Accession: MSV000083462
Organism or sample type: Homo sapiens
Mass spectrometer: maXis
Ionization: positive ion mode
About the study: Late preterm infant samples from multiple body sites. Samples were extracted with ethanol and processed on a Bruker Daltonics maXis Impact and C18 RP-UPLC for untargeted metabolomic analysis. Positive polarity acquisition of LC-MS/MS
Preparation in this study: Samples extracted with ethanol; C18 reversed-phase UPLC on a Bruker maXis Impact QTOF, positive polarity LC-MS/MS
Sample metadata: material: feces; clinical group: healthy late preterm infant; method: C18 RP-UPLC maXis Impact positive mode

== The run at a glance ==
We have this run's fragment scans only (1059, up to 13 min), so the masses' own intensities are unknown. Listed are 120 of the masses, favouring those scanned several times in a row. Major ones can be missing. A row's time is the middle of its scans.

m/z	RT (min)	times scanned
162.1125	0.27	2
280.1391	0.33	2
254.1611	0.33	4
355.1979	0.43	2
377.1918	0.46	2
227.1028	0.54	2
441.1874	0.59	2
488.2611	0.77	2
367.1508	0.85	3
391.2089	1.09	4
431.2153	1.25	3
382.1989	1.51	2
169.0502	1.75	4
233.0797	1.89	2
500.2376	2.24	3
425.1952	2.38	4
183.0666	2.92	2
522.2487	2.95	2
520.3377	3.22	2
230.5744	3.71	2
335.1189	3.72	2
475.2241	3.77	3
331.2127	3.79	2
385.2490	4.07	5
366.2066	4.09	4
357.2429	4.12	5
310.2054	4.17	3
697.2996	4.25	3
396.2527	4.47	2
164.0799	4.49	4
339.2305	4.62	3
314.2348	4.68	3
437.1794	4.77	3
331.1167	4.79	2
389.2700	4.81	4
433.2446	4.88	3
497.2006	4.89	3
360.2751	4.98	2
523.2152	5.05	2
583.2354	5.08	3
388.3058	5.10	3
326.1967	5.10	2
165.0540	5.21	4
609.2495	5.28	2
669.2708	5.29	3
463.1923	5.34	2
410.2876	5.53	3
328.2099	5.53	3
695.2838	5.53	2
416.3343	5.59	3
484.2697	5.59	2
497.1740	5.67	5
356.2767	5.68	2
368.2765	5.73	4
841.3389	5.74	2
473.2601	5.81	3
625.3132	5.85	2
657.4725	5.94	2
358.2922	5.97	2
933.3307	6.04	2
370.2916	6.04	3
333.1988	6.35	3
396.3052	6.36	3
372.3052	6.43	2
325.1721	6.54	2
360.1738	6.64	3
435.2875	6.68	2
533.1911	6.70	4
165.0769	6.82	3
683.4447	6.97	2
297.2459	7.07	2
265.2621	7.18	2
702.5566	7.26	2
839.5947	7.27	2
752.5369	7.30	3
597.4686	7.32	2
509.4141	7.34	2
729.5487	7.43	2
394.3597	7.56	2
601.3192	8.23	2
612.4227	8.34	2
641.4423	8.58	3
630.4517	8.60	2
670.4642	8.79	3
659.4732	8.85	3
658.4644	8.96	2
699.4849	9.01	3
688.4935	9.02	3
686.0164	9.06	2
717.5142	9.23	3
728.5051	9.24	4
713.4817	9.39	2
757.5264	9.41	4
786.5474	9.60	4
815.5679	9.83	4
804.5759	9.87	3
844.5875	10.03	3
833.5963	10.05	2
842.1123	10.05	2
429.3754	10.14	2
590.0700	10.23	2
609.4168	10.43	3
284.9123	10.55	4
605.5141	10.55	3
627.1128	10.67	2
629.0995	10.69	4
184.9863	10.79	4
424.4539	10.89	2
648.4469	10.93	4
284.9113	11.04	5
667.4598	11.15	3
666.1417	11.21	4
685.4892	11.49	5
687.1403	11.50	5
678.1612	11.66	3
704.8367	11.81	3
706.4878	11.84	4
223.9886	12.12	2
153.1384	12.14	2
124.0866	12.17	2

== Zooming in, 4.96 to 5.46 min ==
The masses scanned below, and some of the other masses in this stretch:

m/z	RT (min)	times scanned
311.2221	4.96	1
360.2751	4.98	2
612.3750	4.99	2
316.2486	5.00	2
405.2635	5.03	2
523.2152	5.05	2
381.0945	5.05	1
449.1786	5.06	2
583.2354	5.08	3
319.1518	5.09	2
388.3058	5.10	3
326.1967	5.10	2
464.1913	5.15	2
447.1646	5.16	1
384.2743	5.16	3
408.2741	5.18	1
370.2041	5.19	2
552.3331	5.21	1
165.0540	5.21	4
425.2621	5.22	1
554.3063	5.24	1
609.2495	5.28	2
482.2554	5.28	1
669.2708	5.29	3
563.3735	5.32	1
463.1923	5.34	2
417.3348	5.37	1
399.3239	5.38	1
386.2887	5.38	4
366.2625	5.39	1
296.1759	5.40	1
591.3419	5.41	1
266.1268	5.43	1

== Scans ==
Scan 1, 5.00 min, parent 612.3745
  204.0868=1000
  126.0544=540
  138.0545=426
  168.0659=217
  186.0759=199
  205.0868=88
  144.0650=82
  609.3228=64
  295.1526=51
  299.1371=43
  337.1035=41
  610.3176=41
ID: Ion C32H54NO10+, likely [M+H]+ of C32H53NO10; structure open. Class: Steroids and steroid derivatives.
Ranked candidates for C32H53NO10 [M+H]+: CC(=O)NC1C(OC2CCC3(C)C(C2)C(O)C(O)C2C4CCC(C(C)CCC(=O)O)C4(C)CCC23)OC(CO)C(O)C1O, p=16% | CC(=O)NC1C(OC2CCC3(C)C(C2)CC(O)C2C3CC(O)C3(C)C(C(C)CCC(=O)O)CCC23)OC(CO)C(O)C1O, p=11% | CC(=O)NC1C(OC2C(O)C3C4CCC(C(C)CCC(=O)O)C4(C)CCC3C3(C)CCC(O)CC23)OC(CO)C(O)C1O (in silico), p=6% | something else, p=67%
Peaks: m/z 295.1526 C16H23O5+ | m/z 205.0868 C12H13O3+ | m/z 204.0868 C8H14NO5+ | m/z 186.0759 C8H12NO4+ | m/z 168.0659 C8H10NO3+ | m/z 144.0650 C6H10NO3+ | m/z 138.0545 C7H8NO2+ | m/z 126.0544 C6H8NO2+

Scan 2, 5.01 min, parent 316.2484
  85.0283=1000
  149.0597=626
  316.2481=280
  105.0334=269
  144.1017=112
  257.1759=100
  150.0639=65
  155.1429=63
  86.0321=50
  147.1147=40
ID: The ion is C17H34NO4+. Class: Fatty Acyls.
Peaks: m/z 316.2481 precursor | m/z 257.1759 C14H25O4+ (loss of C3H9N) | m/z 155.1429 C10H19O+ | m/z 149.0597 C9H9O2+ | m/z 144.1017 C7H14NO2+ | m/z 105.0334 C7H5O+ | m/z 85.0283 C4H5O2+

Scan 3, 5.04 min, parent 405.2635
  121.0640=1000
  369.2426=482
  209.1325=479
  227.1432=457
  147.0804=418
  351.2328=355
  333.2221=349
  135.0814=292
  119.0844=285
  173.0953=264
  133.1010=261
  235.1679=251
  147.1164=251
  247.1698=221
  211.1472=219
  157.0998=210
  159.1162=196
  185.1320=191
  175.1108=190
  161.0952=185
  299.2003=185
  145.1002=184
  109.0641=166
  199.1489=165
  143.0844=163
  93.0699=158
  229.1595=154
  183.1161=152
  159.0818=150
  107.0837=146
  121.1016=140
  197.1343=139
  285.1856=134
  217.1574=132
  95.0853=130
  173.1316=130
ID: Ion C24H37O5+, likely [M+H]+ of C24H36O5; structure open.
Ranked candidates for C24H36O5 [M+H]+: CC(CCC(=O)O)C1CCC2C3CCC4=CC(=O)CC(O)C4(C)C3CC(O)C12C, p=22% | 7alpha,12alpha-dihydroxy-3-oxochol-4-en-24-oate, CC(CCC(=O)O)C1CCC2C3C(O)CC4=CC(=O)CCC4(C)C3CC(O)C12C, p=12% | 6beta,12alpha-Dihydroxy-3-oxochol-4-en-24-oic Acid, CC(CCC(=O)O)C1CCC2C3CC(O)C4=CC(=O)CCC4(C)C3CC(O)C12C, p=7% | something else, p=59%
Peaks: m/z 369.2426 C24H33O3+ (loss of 2 H2O) | m/z 351.2328 C24H31O2+ (loss of 3 H2O) | m/z 333.2221 C24H29O+ | m/z 299.2003 C20H27O2+ | m/z 285.1856 C19H25O2+ | m/z 247.1698 C16H23O2+ | m/z 235.1679 C15H23O2+ | m/z 229.1595 C16H21O+ | m/z 227.1432 C16H19O+ | m/z 217.1574 C15H21O+ | m/z 211.1472 C16H19+ | m/z 209.1325 C16H17+ | m/z 199.1489 C15H19+ | m/z 197.1343 C15H17+ | m/z 185.1320 C14H17+ | m/z 183.1161 C14H15+ | m/z 175.1108 C12H15O+ | m/z 173.1316 C13H17+ | m/z 173.0953 C12H13O+ | m/z 161.0952 C11H13O+ | m/z 159.1162 C12H15+ | m/z 159.0818 C11H11O+ | m/z 157.0998 C12H13+ | m/z 147.1164 C11H15+ | m/z 147.0804 C10H11O+ | m/z 145.1002 C11H13+ | m/z 143.0844 C11H11+ | m/z 135.0814 C9H11O+ | m/z 133.1010 C10H13+ | m/z 121.1016 C9H13+ | m/z 121.0640 C8H9O+ | m/z 119.0844 C9H11+ | m/z 109.0641 C7H9O+ | m/z 107.0837 C8H11+ | m/z 95.0853 C7H11+ | m/z 93.0699 C7H9+

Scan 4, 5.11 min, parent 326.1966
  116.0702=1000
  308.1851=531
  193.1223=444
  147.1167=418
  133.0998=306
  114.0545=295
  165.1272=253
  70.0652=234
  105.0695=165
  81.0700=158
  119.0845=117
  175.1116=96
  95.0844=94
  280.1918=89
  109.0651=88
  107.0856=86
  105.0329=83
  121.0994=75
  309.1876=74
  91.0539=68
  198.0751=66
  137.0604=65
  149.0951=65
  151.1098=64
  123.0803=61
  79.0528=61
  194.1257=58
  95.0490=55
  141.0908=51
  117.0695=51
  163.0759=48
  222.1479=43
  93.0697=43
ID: Ion C17H28NO5+, likely [M+H]+ of C17H27NO5; structure open. Class: Carboxylic acids and derivatives.
Peaks: m/z 308.1851 C17H26NO4+ (loss of H2O) | m/z 280.1918 C16H26NO3+ (loss of CH2O2) | m/z 222.1479 C13H20NO2+ | m/z 198.0751 C9H12NO4+ | m/z 193.1223 C12H17O2+ | m/z 175.1116 C12H15O+ | m/z 165.1272 C11H17O+ | m/z 163.0759 C10H11O2+ | m/z 149.0951 C10H13O+ | m/z 147.1167 C11H15+ | m/z 141.0908 C8H13O2+ | m/z 137.0604 C8H9O2+ | m/z 133.0998 C10H13+ | m/z 123.0803 C8H11O+ | m/z 121.0994 C9H13+ | m/z 119.0845 C9H11+ | m/z 117.0695 C9H9+ | m/z 116.0702 C5H10NO2+ | m/z 114.0545 C5H8NO2+ | m/z 109.0651 C7H9O+ | m/z 107.0856 C8H11+ | m/z 105.0695 C8H9+ | m/z 105.0329 C7H5O+ | m/z 95.0844 C7H11+ | m/z 95.0490 C6H7O+ | m/z 93.0697 C7H9+ | m/z 91.0539 C7H7+ | m/z 81.0700 C6H9+ | m/z 79.0528 C6H7+ | m/z 70.0652 C4H8N+

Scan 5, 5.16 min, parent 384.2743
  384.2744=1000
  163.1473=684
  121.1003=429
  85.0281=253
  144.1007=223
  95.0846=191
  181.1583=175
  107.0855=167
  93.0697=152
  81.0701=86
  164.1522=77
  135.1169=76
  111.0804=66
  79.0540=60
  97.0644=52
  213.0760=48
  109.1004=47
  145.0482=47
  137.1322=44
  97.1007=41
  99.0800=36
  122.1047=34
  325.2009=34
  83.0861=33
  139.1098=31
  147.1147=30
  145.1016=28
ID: The ion is C21H38NO5+. This scan alone may not settle the call.
Ranked candidates for C21H37NO5 [M+H]+: CCCCCC=CCC=CCC(O)CC(=O)OC(CCC(=O)[O-])[N+](C)(C)C (in silico), p=11% | something else, p=89%
Peaks: m/z 384.2744 precursor | m/z 325.2009 C18H29O5+ (loss of C3H9N) | m/z 213.0760 C10H13O5+ | m/z 181.1583 C12H21O+ | m/z 163.1473 C12H19+ | m/z 145.0482 C6H9O4+ | m/z 144.1007 C7H14NO2+ | m/z 137.1322 C10H17+ | m/z 135.1169 C10H15+ | m/z 121.1003 C9H13+ | m/z 111.0804 C7H11O+ | m/z 109.1004 C8H13+ | m/z 107.0855 C8H11+ | m/z 99.0800 C6H11O+ | m/z 97.1007 C7H13+ | m/z 97.0644 C6H9O+ | m/z 95.0846 C7H11+ | m/z 93.0697 C7H9+ | m/z 85.0281 C4H5O2+ | m/z 83.0861 C6H11+ | m/z 81.0701 C6H9+ | m/z 79.0540 C6H7+

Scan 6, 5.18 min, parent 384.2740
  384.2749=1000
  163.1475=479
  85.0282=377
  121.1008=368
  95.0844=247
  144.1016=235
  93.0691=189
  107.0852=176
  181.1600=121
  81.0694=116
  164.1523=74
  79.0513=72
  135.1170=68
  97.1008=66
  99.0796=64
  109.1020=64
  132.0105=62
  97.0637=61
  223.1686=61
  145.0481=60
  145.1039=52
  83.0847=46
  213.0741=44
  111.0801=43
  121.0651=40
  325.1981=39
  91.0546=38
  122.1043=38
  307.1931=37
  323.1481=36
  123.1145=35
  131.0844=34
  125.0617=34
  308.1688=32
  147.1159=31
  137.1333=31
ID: The ion is C21H38NO5+.
Ranked candidates for C21H37NO5 [M+H]+: CCCCCC=CCC=CCC(O)CC(=O)OC(CCC(=O)[O-])[N+](C)(C)C (in silico), p=14% | something else, p=86%
Peaks: m/z 384.2749 precursor | m/z 325.1981 C18H29O5+ (loss of C3H9N) | m/z 307.1931 C18H27O4+ | m/z 223.1686 C14H23O2+ | m/z 213.0741 C10H13O5+ | m/z 181.1600 C12H21O+ | m/z 163.1475 C12H19+ | m/z 147.1159 C11H15+ | m/z 145.0481 C6H9O4+ | m/z 144.1016 C7H14NO2+ | m/z 137.1333 C10H17+ | m/z 135.1170 C10H15+ | m/z 131.0844 C10H11+ | m/z 125.0617 C7H9O2+ | m/z 121.1008 C9H13+ | m/z 121.0651 C8H9O+ | m/z 111.0801 C7H11O+ | m/z 109.1020 C8H13+ | m/z 107.0852 C8H11+ | m/z 99.0796 C6H11O+ | m/z 97.1008 C7H13+ | m/z 97.0637 C6H9O+ | m/z 95.0844 C7H11+ | m/z 93.0691 C7H9+ | m/z 91.0546 C7H7+ | m/z 85.0282 C4H5O2+ | m/z 83.0847 C6H11+ | m/z 81.0694 C6H9+

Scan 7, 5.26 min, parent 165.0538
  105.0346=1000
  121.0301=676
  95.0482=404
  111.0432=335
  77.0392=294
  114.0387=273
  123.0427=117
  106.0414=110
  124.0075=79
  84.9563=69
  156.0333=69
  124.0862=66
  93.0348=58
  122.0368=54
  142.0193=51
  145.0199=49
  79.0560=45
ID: The ion is C9H9O3+. This scan alone may not settle the call.
Peaks: m/z 123.0427 C7H7O2+ (loss of C2H2O) | m/z 121.0301 C7H5O2+ (loss of C2H4O) | m/z 111.0432 C6H7O2+ (loss of C3H2O) | m/z 105.0346 C7H5O+ (loss of C2H4O2) | m/z 95.0482 C6H7O+ (loss of C3H2O2) | m/z 93.0348 C6H5O+ (loss of C3H4O2) | m/z 79.0560 C6H7+ (loss of C3H2O3) | m/z 77.0392 C6H5+ (loss of C3H4O3)

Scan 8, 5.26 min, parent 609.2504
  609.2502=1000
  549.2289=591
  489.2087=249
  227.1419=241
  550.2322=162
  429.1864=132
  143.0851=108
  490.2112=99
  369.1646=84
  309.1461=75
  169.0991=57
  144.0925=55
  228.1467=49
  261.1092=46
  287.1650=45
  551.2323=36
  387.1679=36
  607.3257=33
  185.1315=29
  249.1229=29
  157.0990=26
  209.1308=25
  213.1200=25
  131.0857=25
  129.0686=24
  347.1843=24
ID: Ion C28H42NaO13+, likely [M+Na]+ of C28H42O13; structure open. This scan alone may not settle the call.
Peaks: m/z 609.2502 precursor | m/z 549.2289 C26H38NaO11+ (loss of C2H4O2) | m/z 429.1864 C22H30NaO7+ | m/z 387.1679 C18H27O9+ | m/z 369.1646 C20H26NaO5+ | m/z 261.1092 C13H18NaO4+ | m/z 249.1229 C16H18NaO+ | m/z 131.0857 C10H11+

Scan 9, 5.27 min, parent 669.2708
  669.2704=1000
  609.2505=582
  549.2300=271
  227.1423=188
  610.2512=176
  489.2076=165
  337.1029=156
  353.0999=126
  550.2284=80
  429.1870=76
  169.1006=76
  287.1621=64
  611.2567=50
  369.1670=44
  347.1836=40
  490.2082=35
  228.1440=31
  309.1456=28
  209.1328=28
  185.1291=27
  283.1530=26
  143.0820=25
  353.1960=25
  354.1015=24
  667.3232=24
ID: Ion formula probably C30H46NaO15+. This scan alone may not settle the call.
Peaks: m/z 669.2704 precursor | m/z 609.2505 C28H42NaO13+ (loss of C2H4O2) | m/z 489.2076 C24H34NaO9+ | m/z 429.1870 C22H30NaO7+ | m/z 369.1670 C20H26NaO5+ | m/z 209.1328 C16H17+

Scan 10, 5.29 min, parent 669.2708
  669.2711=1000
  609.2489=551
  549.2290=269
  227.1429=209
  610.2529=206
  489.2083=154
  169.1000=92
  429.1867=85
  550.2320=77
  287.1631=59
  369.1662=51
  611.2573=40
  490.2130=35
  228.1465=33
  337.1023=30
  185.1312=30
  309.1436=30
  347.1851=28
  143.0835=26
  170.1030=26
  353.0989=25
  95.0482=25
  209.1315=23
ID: Ion formula probably C30H46NaO15+. This scan alone may not settle the call.
Peaks: m/z 669.2711 precursor | m/z 609.2489 C28H42NaO13+ (loss of C2H4O2) | m/z 489.2083 C24H34NaO9+ | m/z 429.1867 C22H30NaO7+ | m/z 369.1662 C20H26NaO5+ | m/z 309.1436 C18H22NaO3+

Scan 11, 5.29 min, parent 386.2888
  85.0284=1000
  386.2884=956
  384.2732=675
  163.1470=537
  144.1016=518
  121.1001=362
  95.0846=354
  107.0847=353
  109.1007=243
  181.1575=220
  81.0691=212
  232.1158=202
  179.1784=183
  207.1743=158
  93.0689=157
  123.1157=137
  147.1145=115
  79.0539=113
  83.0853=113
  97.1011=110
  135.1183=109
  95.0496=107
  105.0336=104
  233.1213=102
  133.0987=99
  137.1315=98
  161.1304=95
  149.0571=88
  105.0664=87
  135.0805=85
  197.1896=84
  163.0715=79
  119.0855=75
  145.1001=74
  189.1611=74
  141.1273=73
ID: A weak lead: CAR 14:1;O, C21H39NO5, [M+H]+. This scan alone may not settle the call.
Peaks: m/z 386.2884 precursor | m/z 232.1158 C10H18NO5+ | m/z 207.1743 C14H23O+ | m/z 197.1896 C13H25O+ | m/z 181.1575 C12H21O+ | m/z 179.1784 C13H23+ | m/z 163.1470 C12H19+ | m/z 145.1001 C11H13+ | m/z 144.1016 C7H14NO2+ | m/z 141.1273 C9H17O+ | m/z 137.1315 C10H17+ | m/z 135.1183 C10H15+ | m/z 135.0805 C9H11O+ | m/z 123.1157 C9H15+ | m/z 121.1001 C9H13+ | m/z 119.0855 C9H11+ | m/z 109.1007 C8H13+ | m/z 107.0847 C8H11+ | m/z 105.0336 C7H5O+ | m/z 97.1011 C7H13+ | m/z 95.0846 C7H11+ | m/z 95.0496 C6H7O+ | m/z 93.0689 C7H9+ | m/z 85.0284 C4H5O2+ | m/z 83.0853 C6H11+ | m/z 81.0691 C6H9+ | m/z 79.0539 C6H7+

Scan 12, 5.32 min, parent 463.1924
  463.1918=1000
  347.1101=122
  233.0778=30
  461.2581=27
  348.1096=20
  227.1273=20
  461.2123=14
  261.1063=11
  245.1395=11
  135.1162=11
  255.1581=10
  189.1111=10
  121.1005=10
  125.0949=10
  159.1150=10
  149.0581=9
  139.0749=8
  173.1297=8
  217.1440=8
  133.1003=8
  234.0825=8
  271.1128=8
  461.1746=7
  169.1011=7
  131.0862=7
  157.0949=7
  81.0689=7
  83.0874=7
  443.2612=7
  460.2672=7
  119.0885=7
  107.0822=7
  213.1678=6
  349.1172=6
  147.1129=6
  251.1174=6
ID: Ion formula probably C22H32NaO9+. This scan alone may not settle the call.
Peaks: m/z 463.1918 precursor | m/z 347.1101 C16H20NaO7+ | m/z 271.1128 C11H20NaO6+ | m/z 245.1395 C12H21O5+ | m/z 233.0778 C11H14NaO4+ | m/z 217.1440 C11H21O4+ | m/z 189.1111 C9H17O4+ | m/z 169.1011 C13H13+ | m/z 131.0862 C10H11+ | m/z 83.0874 C6H11+

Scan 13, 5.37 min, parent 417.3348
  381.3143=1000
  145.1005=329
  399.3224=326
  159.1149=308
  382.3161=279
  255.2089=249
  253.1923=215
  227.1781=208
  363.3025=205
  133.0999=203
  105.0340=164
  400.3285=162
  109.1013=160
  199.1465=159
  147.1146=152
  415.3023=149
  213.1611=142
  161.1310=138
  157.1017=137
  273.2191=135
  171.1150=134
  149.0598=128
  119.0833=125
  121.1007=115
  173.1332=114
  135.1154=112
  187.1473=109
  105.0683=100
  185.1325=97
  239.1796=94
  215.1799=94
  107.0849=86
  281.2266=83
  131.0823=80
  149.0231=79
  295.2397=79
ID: Tentatively 5beta-Bufol, CC(CCCC(C)(O)CO)C1CCC2C3C(O)CC4CC(O)CCC4(C)C3CC(O)C12C or a related isomer (C27H48O5, [M+H-2H2O]+). Class: Steroids and steroid derivatives. This scan alone may not settle the call.
Peaks: m/z 399.3224 C27H43O2+ (loss of H2O) | m/z 381.3143 C27H41O+ (loss of 2 H2O) | m/z 363.3025 C27H39+ (loss of 3 H2O) | m/z 273.2191 C19H29O+ | m/z 255.2089 C19H27+ | m/z 227.1781 C17H23+ | m/z 215.1799 C16H23+ | m/z 199.1465 C15H19+ | m/z 187.1473 C14H19+ | m/z 185.1325 C14H17+ | m/z 173.1332 C13H17+ | m/z 171.1150 C13H15+ | m/z 161.1310 C12H17+ | m/z 157.1017 C12H13+ | m/z 149.0598 C9H9O2+ | m/z 149.0231 C8H5O3+ | m/z 145.1005 C11H13+ | m/z 135.1154 C10H15+ | m/z 133.0999 C10H13+ | m/z 121.1007 C9H13+ | m/z 109.1013 C8H13+ | m/z 107.0849 C8H11+ | m/z 105.0683 C8H9+ | m/z 105.0340 C7H5O+

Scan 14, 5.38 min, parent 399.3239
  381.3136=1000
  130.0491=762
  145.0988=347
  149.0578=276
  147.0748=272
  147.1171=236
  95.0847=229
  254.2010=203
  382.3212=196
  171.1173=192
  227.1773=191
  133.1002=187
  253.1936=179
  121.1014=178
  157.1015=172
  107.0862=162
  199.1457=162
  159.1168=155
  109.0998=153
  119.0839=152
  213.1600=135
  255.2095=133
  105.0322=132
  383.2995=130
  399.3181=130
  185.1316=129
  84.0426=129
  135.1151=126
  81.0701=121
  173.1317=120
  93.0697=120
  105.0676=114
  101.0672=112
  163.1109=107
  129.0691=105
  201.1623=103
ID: Ion formula probably C27H43O2+.
Peaks: m/z 381.3136 C27H41O+ (loss of H2O) | m/z 255.2095 C19H27+ | m/z 253.1936 C19H25+ | m/z 227.1773 C17H23+ | m/z 201.1623 C15H21+ | m/z 185.1316 C14H17+ | m/z 173.1317 C13H17+ | m/z 171.1173 C13H15+ | m/z 163.1109 C11H15O+ | m/z 159.1168 C12H15+ | m/z 157.1015 C12H13+ | m/z 147.1171 C11H15+ | m/z 135.1151 C10H15+ | m/z 133.1002 C10H13+ | m/z 129.0691 C10H9+ | m/z 121.1014 C9H13+ | m/z 119.0839 C9H11+ | m/z 109.0998 C8H13+ | m/z 107.0862 C8H11+ | m/z 105.0322 C7H5O+ | m/z 95.0847 C7H11+ | m/z 93.0697 C7H9+ | m/z 81.0701 C6H9+

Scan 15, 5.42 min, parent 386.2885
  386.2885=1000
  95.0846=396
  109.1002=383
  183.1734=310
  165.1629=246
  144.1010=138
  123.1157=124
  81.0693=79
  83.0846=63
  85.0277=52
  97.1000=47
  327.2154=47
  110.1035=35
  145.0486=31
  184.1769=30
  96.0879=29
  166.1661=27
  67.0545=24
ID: Ion C21H40NO5+, likely [M+H]+ of C21H39NO5; structure open.
Peaks: m/z 386.2885 precursor | m/z 327.2154 C18H31O5+ (loss of C3H9N) | m/z 183.1734 C12H23O+ | m/z 165.1629 C12H21+ | m/z 145.0486 C6H9O4+ | m/z 144.1010 C7H14NO2+ | m/z 123.1157 C9H15+ | m/z 109.1002 C8H13+ | m/z 97.1000 C7H13+ | m/z 95.0846 C7H11+ | m/z 85.0277 C4H5O2+ | m/z 83.0846 C6H11+ | m/z 81.0693 C6H9+ | m/z 67.0545 C5H7+

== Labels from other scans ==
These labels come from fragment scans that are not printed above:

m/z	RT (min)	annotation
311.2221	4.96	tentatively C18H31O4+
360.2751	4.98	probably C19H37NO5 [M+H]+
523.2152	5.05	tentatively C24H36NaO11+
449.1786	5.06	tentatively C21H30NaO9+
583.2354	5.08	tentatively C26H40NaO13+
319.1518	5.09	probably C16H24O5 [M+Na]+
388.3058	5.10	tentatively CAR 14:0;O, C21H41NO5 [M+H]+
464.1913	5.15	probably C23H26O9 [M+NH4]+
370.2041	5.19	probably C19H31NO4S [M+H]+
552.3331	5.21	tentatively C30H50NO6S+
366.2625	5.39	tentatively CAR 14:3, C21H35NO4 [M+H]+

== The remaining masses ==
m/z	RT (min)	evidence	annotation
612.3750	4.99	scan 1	probably C32H53NO10 [M+H]+
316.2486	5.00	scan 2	C17H34NO4+
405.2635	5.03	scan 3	probably C24H36O5 [M+H]+
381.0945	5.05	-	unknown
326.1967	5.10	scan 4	probably C17H27NO5 [M+H]+
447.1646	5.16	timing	probably [M+H]+ of the molecule that gives 464.1913 (C23H26O9)
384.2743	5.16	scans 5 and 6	probably C21H38NO5+
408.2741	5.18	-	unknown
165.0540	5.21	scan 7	probably C9H9O3+
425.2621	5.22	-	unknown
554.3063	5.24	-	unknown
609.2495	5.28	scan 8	probably C28H42O13 [M+Na]+
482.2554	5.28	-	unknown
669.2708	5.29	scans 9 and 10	tentatively C30H46NaO15+
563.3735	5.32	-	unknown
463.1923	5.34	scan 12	tentatively C22H32NaO9+
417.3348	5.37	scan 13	tentatively 5beta-Bufol or an isomer, C27H48O5 [M+H-2H2O]+
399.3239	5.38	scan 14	tentatively C27H43O2+
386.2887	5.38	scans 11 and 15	tentatively CAR 14:1;O, C21H39NO5 [M+H]+
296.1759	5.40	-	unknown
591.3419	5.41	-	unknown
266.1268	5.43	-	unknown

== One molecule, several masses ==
- At 5.15 min, 2 masses probably come from one molecule, C23H26O9: 464.1913 [M+NH4]+ and 447.1646 [M+H]+.